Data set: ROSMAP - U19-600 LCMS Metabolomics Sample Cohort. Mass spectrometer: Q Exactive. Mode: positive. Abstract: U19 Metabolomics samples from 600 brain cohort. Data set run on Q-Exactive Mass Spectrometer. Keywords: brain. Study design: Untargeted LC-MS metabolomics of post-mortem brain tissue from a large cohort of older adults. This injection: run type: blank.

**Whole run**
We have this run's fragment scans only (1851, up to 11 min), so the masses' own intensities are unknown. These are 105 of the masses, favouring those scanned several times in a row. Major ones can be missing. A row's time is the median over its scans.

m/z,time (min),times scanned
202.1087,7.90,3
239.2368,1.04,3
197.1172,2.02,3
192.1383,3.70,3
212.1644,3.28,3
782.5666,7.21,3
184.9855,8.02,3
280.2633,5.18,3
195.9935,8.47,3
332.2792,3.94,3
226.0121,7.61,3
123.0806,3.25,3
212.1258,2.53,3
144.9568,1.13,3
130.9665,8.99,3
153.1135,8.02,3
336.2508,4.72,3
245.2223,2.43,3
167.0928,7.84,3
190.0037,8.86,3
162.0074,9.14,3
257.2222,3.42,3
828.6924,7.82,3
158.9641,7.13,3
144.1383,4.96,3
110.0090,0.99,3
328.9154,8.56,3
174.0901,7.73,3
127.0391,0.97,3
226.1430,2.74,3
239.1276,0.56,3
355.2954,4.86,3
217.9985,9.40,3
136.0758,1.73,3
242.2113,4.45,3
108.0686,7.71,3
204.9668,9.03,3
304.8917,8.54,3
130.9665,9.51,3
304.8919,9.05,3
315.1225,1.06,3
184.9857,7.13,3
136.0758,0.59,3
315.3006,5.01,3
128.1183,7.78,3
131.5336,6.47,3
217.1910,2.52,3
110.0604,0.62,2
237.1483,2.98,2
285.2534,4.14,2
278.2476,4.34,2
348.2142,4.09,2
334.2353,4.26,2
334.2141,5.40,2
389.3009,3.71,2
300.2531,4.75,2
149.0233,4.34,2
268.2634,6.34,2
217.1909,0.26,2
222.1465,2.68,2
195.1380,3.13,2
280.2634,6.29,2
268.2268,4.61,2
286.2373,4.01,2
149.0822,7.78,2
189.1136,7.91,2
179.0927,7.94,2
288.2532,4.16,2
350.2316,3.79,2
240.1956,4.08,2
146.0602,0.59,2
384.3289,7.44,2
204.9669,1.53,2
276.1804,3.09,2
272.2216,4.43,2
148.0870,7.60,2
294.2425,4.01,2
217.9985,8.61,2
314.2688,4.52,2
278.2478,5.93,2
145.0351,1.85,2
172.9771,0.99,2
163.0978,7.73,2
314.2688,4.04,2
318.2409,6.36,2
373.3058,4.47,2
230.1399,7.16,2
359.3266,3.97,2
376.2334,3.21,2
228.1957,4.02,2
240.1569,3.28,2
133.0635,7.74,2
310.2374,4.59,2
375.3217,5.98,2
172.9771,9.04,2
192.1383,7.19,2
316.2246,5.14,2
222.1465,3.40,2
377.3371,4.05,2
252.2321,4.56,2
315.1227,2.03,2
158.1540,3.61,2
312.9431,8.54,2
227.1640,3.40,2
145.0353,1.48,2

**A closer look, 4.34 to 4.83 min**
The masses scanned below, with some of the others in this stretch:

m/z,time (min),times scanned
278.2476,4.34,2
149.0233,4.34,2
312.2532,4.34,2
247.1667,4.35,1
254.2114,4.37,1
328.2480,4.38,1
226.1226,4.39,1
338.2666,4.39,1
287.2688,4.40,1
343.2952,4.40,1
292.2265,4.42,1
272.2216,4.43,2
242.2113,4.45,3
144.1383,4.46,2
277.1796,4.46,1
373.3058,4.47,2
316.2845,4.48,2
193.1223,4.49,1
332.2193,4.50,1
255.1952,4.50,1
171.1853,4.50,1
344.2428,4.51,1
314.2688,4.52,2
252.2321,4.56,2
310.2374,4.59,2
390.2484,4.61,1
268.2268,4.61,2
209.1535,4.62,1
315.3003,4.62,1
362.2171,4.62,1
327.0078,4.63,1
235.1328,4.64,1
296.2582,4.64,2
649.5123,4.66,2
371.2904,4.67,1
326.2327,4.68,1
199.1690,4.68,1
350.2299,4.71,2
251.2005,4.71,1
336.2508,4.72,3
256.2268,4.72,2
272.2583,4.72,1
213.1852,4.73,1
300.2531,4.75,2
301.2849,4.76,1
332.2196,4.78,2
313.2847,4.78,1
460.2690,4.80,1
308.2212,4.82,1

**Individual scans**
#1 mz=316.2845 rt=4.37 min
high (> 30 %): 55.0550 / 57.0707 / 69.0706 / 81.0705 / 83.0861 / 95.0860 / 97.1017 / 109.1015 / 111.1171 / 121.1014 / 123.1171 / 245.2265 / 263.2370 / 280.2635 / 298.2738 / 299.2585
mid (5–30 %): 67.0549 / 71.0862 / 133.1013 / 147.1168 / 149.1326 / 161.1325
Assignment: The ion is C18H38NO3+. Estimated probability 1.00.
Peaks:
299.2585 C18H35O3+
280.2635 C18H34NO+
263.2370 C18H31O+
245.2265 C18H29+
161.1325 C12H17+
149.1326 C11H17+
147.1168 C11H15+
133.1013 C10H13+
123.1171 C9H15+
111.1171 C8H15+
109.1015 C8H13+
97.1017 C7H13+
95.0860 C7H11+
83.0861 C6H11+
81.0705 C6H9+
71.0862 C5H11+
69.0706 C5H9+
67.0549 C5H7+
57.0707 C4H9+
55.0550 C4H7+

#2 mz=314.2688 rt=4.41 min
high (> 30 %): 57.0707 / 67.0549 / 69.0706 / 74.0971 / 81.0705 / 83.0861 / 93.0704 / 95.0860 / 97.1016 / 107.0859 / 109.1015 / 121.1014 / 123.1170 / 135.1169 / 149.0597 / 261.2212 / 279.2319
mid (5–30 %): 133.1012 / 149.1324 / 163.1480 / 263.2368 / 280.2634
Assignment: The ion is C18H36NO3+. Estimated probability 1.00.
Peaks:
279.2319 C18H31O2+
261.2212 C18H29O+
163.1480 C12H19+
149.1324 C11H17+
135.1169 C10H15+
133.1012 C10H13+
123.1170 C9H15+
109.1015 C8H13+
107.0859 C8H11+
97.1016 C7H13+
95.0860 C7H11+
93.0704 C7H9+
83.0861 C6H11+
81.0705 C6H9+
69.0706 C5H9+
67.0549 C5H7+
57.0707 C4H9+

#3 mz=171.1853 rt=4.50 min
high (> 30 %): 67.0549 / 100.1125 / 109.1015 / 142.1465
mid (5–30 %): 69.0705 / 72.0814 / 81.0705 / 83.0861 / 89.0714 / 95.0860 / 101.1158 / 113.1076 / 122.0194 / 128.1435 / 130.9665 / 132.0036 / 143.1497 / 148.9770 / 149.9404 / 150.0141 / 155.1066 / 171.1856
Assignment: Ion C10H23N2+, likely [M+H]+ of C10H22N2; structure open. Estimated probability 0.83.
Peaks:
171.1856 precursor
128.1435 C8H18N+
113.1076 C6H13N2+
100.1125 C6H14N+
83.0861 C6H11+
81.0705 C6H9+
72.0814 C4H10N+
69.0705 C5H9+
67.0549 C5H7+

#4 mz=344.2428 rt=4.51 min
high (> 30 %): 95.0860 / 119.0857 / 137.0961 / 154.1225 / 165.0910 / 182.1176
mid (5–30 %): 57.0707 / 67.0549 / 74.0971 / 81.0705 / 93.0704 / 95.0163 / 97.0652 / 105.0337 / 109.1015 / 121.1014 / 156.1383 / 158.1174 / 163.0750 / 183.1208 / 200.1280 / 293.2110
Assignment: Tentative composition C18H34NO5+. Estimated probability 0.84.
Peaks:
200.1280 C10H18NO3+
182.1176 C10H16NO2+
165.0910 C10H13O2+
163.0750 C10H11O2+
158.1174 C8H16NO2+
156.1383 C9H18NO+
154.1225 C9H16NO+
137.0961 C9H13O+
119.0857 C9H11+
109.1015 C8H13+
105.0337 C7H5O+
97.0652 C6H9O+
95.0860 C7H11+
93.0704 C7H9+
81.0705 C6H9+
74.0971 C4H12N+
67.0549 C5H7+
57.0707 C4H9+

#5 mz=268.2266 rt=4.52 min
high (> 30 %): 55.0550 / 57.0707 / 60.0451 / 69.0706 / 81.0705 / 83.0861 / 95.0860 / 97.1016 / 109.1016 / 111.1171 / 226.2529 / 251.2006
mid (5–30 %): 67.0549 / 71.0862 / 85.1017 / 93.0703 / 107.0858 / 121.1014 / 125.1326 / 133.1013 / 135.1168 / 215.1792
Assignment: The ion is C16H30NO2+. Estimated probability 0.99.
Peaks:
251.2006 C16H27O2+
215.1792 C16H23+
135.1168 C10H15+
133.1013 C10H13+
125.1326 C9H17+
111.1171 C8H15+
109.1016 C8H13+
107.0858 C8H11+
97.1016 C7H13+
95.0860 C7H11+
93.0703 C7H9+
85.1017 C6H13+
83.0861 C6H11+
81.0705 C6H9+
71.0862 C5H11+
69.0706 C5H9+
67.0549 C5H7+
60.0451 C2H6NO+
57.0707 C4H9+
55.0550 C4H7+

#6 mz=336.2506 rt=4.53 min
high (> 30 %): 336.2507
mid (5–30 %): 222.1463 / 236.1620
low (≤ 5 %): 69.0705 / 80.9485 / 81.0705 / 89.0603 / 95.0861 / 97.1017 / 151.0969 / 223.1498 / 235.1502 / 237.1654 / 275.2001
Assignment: Tentative composition C18H35NNaO3+. A better scan would help confirm this. Estimated probability 0.88.
Candidates for C18H35NO3 [M+Na]+, with the chance of each:
N-palmitoylglycine, CCCCCCCCCCCCCCCC(=O)NCC(=O)O 15%
9-(nonanoylamino)nonanoic Acid, CCCCCCCCC(=O)NCCCCCCCCC(=O)O 5%
2-(dodecanoylamino)-4-methylpentanoic acid, CCCCCCCCCCCC(=O)NC(CC(C)C)C(=O)O 5%
none of these 75%
Peaks:
336.2507 precursor
236.1620 C12H23NNaO2+
222.1463 C11H21NNaO2+
97.1017 C7H13+
69.0705 C5H9+

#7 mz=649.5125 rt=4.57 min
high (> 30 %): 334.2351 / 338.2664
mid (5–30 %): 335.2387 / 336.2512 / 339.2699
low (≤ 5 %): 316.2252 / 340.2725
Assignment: Tentative composition C36H70N2NaO6+. Another ion of the same compound would help confirm this.

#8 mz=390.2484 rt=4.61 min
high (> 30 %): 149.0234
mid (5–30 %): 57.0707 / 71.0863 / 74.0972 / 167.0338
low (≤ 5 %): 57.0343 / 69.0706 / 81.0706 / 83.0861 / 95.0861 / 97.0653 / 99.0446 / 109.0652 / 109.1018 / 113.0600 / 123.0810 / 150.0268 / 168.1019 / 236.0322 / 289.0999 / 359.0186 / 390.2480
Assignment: Tentative composition C19H36NO7+. The call may need more than this one scan. Estimated probability 0.66.
Peaks:
390.2480 precursor
167.0338 C8H7O4+
149.0234 C8H5O3+
74.0972 C4H12N+
71.0863 C5H11+
57.0707 C4H9+

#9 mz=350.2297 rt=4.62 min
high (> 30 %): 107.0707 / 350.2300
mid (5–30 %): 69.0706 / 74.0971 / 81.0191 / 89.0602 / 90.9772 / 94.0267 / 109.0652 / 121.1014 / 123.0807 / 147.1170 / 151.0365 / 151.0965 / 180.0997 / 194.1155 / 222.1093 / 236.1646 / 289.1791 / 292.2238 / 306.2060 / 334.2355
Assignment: Tentative composition C18H33NNaO4+. A better scan would help confirm this. Estimated probability 0.69.
Candidates for C18H33NO4 [M+Na]+, with the chance of each:
10-nitrooleic acid, CCCCCCCCC(=CCCCCCCCC(=O)O)[N+](=O)[O-] 7%
9-nitrooctadecenoic acid, CCCCCCCCC=C(CCCCCCCC(=O)O)[N+](=O)[O-] 3%
none of these 90%
Peaks:
350.2300 precursor
289.1791 C16H26NaO3+
236.1646 C14H22NO2+
194.1155 C9H17NNaO2+
180.0997 C8H15NNaO2+
151.0965 C6H15O4+
151.0365 C6H8NaO3+
147.1170 C11H15+
123.0807 C8H11O+
109.0652 C7H9O+
107.0707 C4H11O3+
94.0267 C3H5NNaO+
74.0971 C4H12N+
69.0706 C5H9+

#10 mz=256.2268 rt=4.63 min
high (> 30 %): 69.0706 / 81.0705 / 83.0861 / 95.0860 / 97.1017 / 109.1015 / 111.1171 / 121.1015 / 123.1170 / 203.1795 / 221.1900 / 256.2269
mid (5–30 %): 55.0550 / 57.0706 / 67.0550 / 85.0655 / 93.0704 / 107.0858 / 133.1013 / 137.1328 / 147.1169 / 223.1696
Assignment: The ion is C15H30NO2+. Estimated probability 1.00.
Peaks:
256.2269 precursor
221.1900 C15H25O+
203.1795 C15H23+
137.1328 C10H17+
133.1013 C10H13+
123.1170 C9H15+
111.1171 C8H15+
109.1015 C8H13+
107.0858 C8H11+
97.1017 C7H13+
95.0860 C7H11+
93.0704 C7H9+
85.0655 C5H9O+
83.0861 C6H11+
81.0705 C6H9+
69.0706 C5H9+
67.0550 C5H7+
57.0706 C4H9+
55.0550 C4H7+

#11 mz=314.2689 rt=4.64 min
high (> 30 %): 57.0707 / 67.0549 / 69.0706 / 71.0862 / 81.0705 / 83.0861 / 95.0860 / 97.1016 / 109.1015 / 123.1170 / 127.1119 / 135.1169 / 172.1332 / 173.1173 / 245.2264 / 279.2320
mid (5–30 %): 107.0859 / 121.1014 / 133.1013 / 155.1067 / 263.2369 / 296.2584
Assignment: The ion is C18H36NO3+. Estimated probability 1.00.
Peaks:
296.2584 C18H34NO2+
279.2320 C18H31O2+
173.1173 C9H17O3+
172.1332 C9H18NO2+
155.1067 C9H15O2+
135.1169 C10H15+
133.1013 C10H13+
127.1119 C8H15O+
123.1170 C9H15+
109.1015 C8H13+
107.0859 C8H11+
97.1016 C7H13+
95.0860 C7H11+
83.0861 C6H11+
81.0705 C6H9+
71.0862 C5H11+
69.0706 C5H9+
67.0549 C5H7+
57.0707 C4H9+

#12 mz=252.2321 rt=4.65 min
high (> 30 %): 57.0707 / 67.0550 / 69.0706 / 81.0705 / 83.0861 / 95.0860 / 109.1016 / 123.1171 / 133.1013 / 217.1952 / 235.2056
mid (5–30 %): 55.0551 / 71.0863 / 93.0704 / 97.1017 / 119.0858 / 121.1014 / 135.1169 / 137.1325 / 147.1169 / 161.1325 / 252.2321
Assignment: A weak lead: FA 16:2 amide, C16H29NO, [M+H]+. Estimated probability 0.54.
Peaks:
252.2321 precursor
235.2056 C16H27O+
217.1952 C16H25+
137.1325 C10H17+
135.1169 C10H15+
133.1013 C10H13+
123.1171 C9H15+
119.0858 C9H11+
109.1016 C8H13+
97.1017 C7H13+
95.0860 C7H11+
93.0704 C7H9+
83.0861 C6H11+
81.0705 C6H9+
71.0863 C5H11+
69.0706 C5H9+
67.0550 C5H7+
57.0707 C4H9+
55.0551 C4H7+

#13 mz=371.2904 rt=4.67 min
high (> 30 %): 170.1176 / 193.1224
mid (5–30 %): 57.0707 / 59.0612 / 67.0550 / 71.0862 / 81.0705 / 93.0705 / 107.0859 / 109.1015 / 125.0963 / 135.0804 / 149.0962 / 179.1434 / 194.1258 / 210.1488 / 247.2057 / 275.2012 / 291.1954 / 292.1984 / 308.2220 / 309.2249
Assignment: Tentative composition C20H39N2O4+. Another ion of the same compound would help confirm this. Estimated probability 0.65.
Peaks:
308.2220 C18H30NO3+
275.2012 C18H27O2+
247.2057 C17H27O+
210.1488 C12H20NO2+
193.1224 C12H17O2+
179.1434 C12H19O+
170.1176 C9H16NO2+
149.0962 C10H13O+
135.0804 C9H11O+
125.0963 C8H13O+
109.1015 C8H13+
107.0859 C8H11+
93.0705 C7H9+
81.0705 C6H9+
71.0862 C5H11+
67.0550 C5H7+
59.0612 C2H7N2+
57.0707 C4H9+

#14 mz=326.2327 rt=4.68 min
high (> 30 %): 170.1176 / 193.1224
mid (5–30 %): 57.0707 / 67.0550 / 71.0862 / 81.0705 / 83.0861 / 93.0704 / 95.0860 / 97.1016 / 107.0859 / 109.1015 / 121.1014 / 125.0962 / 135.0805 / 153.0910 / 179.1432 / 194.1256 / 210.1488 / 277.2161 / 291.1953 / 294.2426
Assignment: The ion is C18H32NO4+. Estimated probability 1.00.
Peaks:
210.1488 C12H20NO2+
193.1224 C12H17O2+
179.1432 C12H19O+
170.1176 C9H16NO2+
153.0910 C9H13O2+
135.0805 C9H11O+
125.0962 C8H13O+
109.1015 C8H13+
107.0859 C8H11+
97.1016 C7H13+
95.0860 C7H11+
93.0704 C7H9+
83.0861 C6H11+
81.0705 C6H9+
71.0862 C5H11+
67.0550 C5H7+
57.0707 C4H9+

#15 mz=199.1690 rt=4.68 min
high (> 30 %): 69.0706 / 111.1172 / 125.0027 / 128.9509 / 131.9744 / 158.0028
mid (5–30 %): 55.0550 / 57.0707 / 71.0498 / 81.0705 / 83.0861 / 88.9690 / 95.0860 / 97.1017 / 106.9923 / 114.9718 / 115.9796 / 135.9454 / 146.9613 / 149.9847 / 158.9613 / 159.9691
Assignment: Ion C12H23O2+, likely [M+H]+ of C12H22O2; structure open. Much of the strong signal is not assigned to this ion.

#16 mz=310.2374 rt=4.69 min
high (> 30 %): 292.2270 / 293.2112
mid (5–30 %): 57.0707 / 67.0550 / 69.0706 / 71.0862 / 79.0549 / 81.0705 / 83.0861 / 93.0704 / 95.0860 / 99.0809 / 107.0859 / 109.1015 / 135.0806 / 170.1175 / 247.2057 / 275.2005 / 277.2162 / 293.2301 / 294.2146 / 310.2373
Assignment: The ion is C18H32NO3+. Estimated probability 1.00.
Peaks:
310.2373 precursor
293.2112 C18H29O3+
275.2005 C18H27O2+
247.2057 C17H27O+
170.1175 C9H16NO2+
135.0806 C9H11O+
109.1015 C8H13+
107.0859 C8H11+
99.0809 C6H11O+
95.0860 C7H11+
93.0704 C7H9+
83.0861 C6H11+
81.0705 C6H9+
79.0549 C6H7+
71.0862 C5H11+
69.0706 C5H9+
67.0550 C5H7+
57.0707 C4H9+

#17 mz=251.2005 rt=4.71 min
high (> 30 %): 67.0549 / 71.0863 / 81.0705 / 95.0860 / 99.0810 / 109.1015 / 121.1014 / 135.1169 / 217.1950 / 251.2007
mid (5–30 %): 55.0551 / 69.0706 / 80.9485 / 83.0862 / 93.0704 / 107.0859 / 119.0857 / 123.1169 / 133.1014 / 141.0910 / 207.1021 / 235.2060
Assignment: The ion is C16H27O2+. Estimated probability 1.00.
Peaks:
251.2007 precursor
141.0910 C8H13O2+
135.1169 C10H15+
133.1014 C10H13+
123.1169 C9H15+
119.0857 C9H11+
109.1015 C8H13+
107.0859 C8H11+
99.0810 C6H11O+
95.0860 C7H11+
93.0704 C7H9+
83.0862 C6H11+
81.0705 C6H9+
71.0863 C5H11+
69.0706 C5H9+
67.0549 C5H7+
55.0551 C4H7+

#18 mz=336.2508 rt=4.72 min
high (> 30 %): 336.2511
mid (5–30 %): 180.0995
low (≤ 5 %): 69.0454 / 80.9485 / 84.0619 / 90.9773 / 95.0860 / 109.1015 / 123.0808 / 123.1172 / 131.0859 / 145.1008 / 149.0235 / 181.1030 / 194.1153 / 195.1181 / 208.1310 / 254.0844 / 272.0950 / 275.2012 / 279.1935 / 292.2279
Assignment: Tentative composition C18H35NNaO3+. A better scan would help confirm this. Estimated probability 0.73.
Candidates for C18H35NO3 [M+Na]+, with the chance of each:
N-palmitoylglycine, CCCCCCCCCCCCCCCC(=O)NCC(=O)O 33%
9-(nonanoylamino)nonanoic Acid, CCCCCCCCC(=O)NCCCCCCCCC(=O)O 4%
none of these 63%
Peaks:
336.2511 precursor
279.1935 C15H28NaO3+
208.1310 C10H19NNaO2+
194.1153 C9H17NNaO2+
180.0995 C8H15NNaO2+
123.0808 C8H11O+
109.1015 C8H13+

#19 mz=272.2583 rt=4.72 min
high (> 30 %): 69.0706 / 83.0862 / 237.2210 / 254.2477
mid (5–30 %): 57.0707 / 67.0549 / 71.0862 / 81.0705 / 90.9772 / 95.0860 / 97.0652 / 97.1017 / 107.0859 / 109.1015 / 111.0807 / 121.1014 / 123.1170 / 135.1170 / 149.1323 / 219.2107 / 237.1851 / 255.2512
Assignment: The ion is C16H34NO2+. Estimated probability 1.00.
Peaks:
254.2477 C16H32NO+
219.2107 C16H27+
149.1323 C11H17+
135.1170 C10H15+
123.1170 C9H15+
111.0807 C7H11O+
109.1015 C8H13+
107.0859 C8H11+
97.1017 C7H13+
97.0652 C6H9O+
95.0860 C7H11+
83.0862 C6H11+
81.0705 C6H9+
71.0862 C5H11+
69.0706 C5H9+
67.0549 C5H7+
57.0707 C4H9+

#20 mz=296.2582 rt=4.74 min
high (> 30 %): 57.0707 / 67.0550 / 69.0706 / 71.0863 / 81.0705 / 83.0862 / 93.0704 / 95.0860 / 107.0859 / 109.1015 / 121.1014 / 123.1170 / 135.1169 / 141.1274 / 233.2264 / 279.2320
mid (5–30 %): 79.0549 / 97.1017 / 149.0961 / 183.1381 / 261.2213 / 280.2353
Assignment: The ion is C18H34NO2+. Estimated probability 1.00.
Peaks:
279.2320 C18H31O2+
261.2213 C18H29O+
233.2264 C17H29+
183.1381 C11H19O2+
149.0961 C10H13O+
141.1274 C9H17O+
135.1169 C10H15+
123.1170 C9H15+
109.1015 C8H13+
107.0859 C8H11+
97.1017 C7H13+
95.0860 C7H11+
93.0704 C7H9+
83.0862 C6H11+
81.0705 C6H9+
79.0549 C6H7+
71.0863 C5H11+
69.0706 C5H9+
67.0550 C5H7+
57.0707 C4H9+

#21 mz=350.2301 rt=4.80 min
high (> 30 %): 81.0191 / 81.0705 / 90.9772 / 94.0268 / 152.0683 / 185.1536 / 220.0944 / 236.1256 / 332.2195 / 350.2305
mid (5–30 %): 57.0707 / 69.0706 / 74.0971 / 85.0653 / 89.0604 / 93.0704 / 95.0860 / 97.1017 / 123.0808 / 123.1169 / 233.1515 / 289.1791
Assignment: Ion C18H33NNaO4+, likely [M+Na]+ of C18H33NO4; structure open. A better scan would help confirm this. Estimated probability 0.75.
Peaks:
350.2305 precursor
289.1791 C16H26NaO3+
236.1256 C11H19NNaO3+
233.1515 C13H22NaO2+
220.0944 C10H15NNaO3+
185.1536 C11H21O2+
152.0683 C6H11NNaO2+
123.1169 C9H15+
123.0808 C8H11O+
97.1017 C7H13+
95.0860 C7H11+
94.0268 C3H5NNaO+
93.0704 C7H9+
85.0653 C5H9O+
81.0705 C6H9+
74.0971 C4H12N+
69.0706 C5H9+
57.0707 C4H9+

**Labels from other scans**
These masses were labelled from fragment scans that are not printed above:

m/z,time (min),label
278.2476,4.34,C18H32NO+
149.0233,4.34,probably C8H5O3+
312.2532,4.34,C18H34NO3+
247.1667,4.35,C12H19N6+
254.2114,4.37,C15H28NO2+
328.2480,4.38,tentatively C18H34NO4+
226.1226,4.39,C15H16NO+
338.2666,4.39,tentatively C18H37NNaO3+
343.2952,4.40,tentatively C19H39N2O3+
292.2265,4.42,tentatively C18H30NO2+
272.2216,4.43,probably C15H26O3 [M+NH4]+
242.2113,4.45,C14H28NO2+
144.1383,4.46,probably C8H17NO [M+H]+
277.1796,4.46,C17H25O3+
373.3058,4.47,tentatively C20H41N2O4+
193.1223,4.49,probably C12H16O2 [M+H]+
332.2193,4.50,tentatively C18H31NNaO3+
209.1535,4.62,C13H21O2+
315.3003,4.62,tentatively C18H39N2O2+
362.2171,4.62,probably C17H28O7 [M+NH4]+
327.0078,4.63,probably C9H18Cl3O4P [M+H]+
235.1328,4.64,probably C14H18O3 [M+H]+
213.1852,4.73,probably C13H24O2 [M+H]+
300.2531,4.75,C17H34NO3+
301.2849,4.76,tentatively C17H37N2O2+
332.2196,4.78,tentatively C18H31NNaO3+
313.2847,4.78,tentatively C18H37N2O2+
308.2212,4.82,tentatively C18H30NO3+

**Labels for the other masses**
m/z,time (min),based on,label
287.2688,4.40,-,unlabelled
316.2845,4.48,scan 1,C18H38NO3+
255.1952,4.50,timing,probably [M+H]+ of the molecule that gives 272.2216 (C15H26O3)
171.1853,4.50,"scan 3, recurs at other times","probably C10H22N2 [M+H]+ (perhaps background, or a peak's tail)"
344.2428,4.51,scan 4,tentatively C18H34NO5+
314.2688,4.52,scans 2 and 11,C18H36NO3+
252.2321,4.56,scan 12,"tentatively FA 16:2 amide, C16H29NO [M+H]+"
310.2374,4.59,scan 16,C18H32NO3+
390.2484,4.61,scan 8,tentatively C19H36NO7+
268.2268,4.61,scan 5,C16H30NO2+
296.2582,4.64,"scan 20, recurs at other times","C18H34NO2+ (perhaps background, or a peak's tail)"
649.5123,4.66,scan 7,tentatively C36H70N2NaO6+
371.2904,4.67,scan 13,tentatively C20H39N2O4+
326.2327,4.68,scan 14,C18H32NO4+
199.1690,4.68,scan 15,probably C12H22O2 [M+H]+ (the spectrum may be mixed)
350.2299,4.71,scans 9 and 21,probably C18H33NO4 [M+Na]+
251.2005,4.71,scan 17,C16H27O2+
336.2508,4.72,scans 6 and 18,tentatively C18H35NNaO3+
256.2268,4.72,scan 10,C15H30NO2+
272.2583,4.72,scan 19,C16H34NO2+
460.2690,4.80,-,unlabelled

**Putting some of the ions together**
- At 4.43 min, 2 masses probably come from one molecule, C15H26O3: 272.2216 [M+NH4]+ and 255.1952 [M+H]+.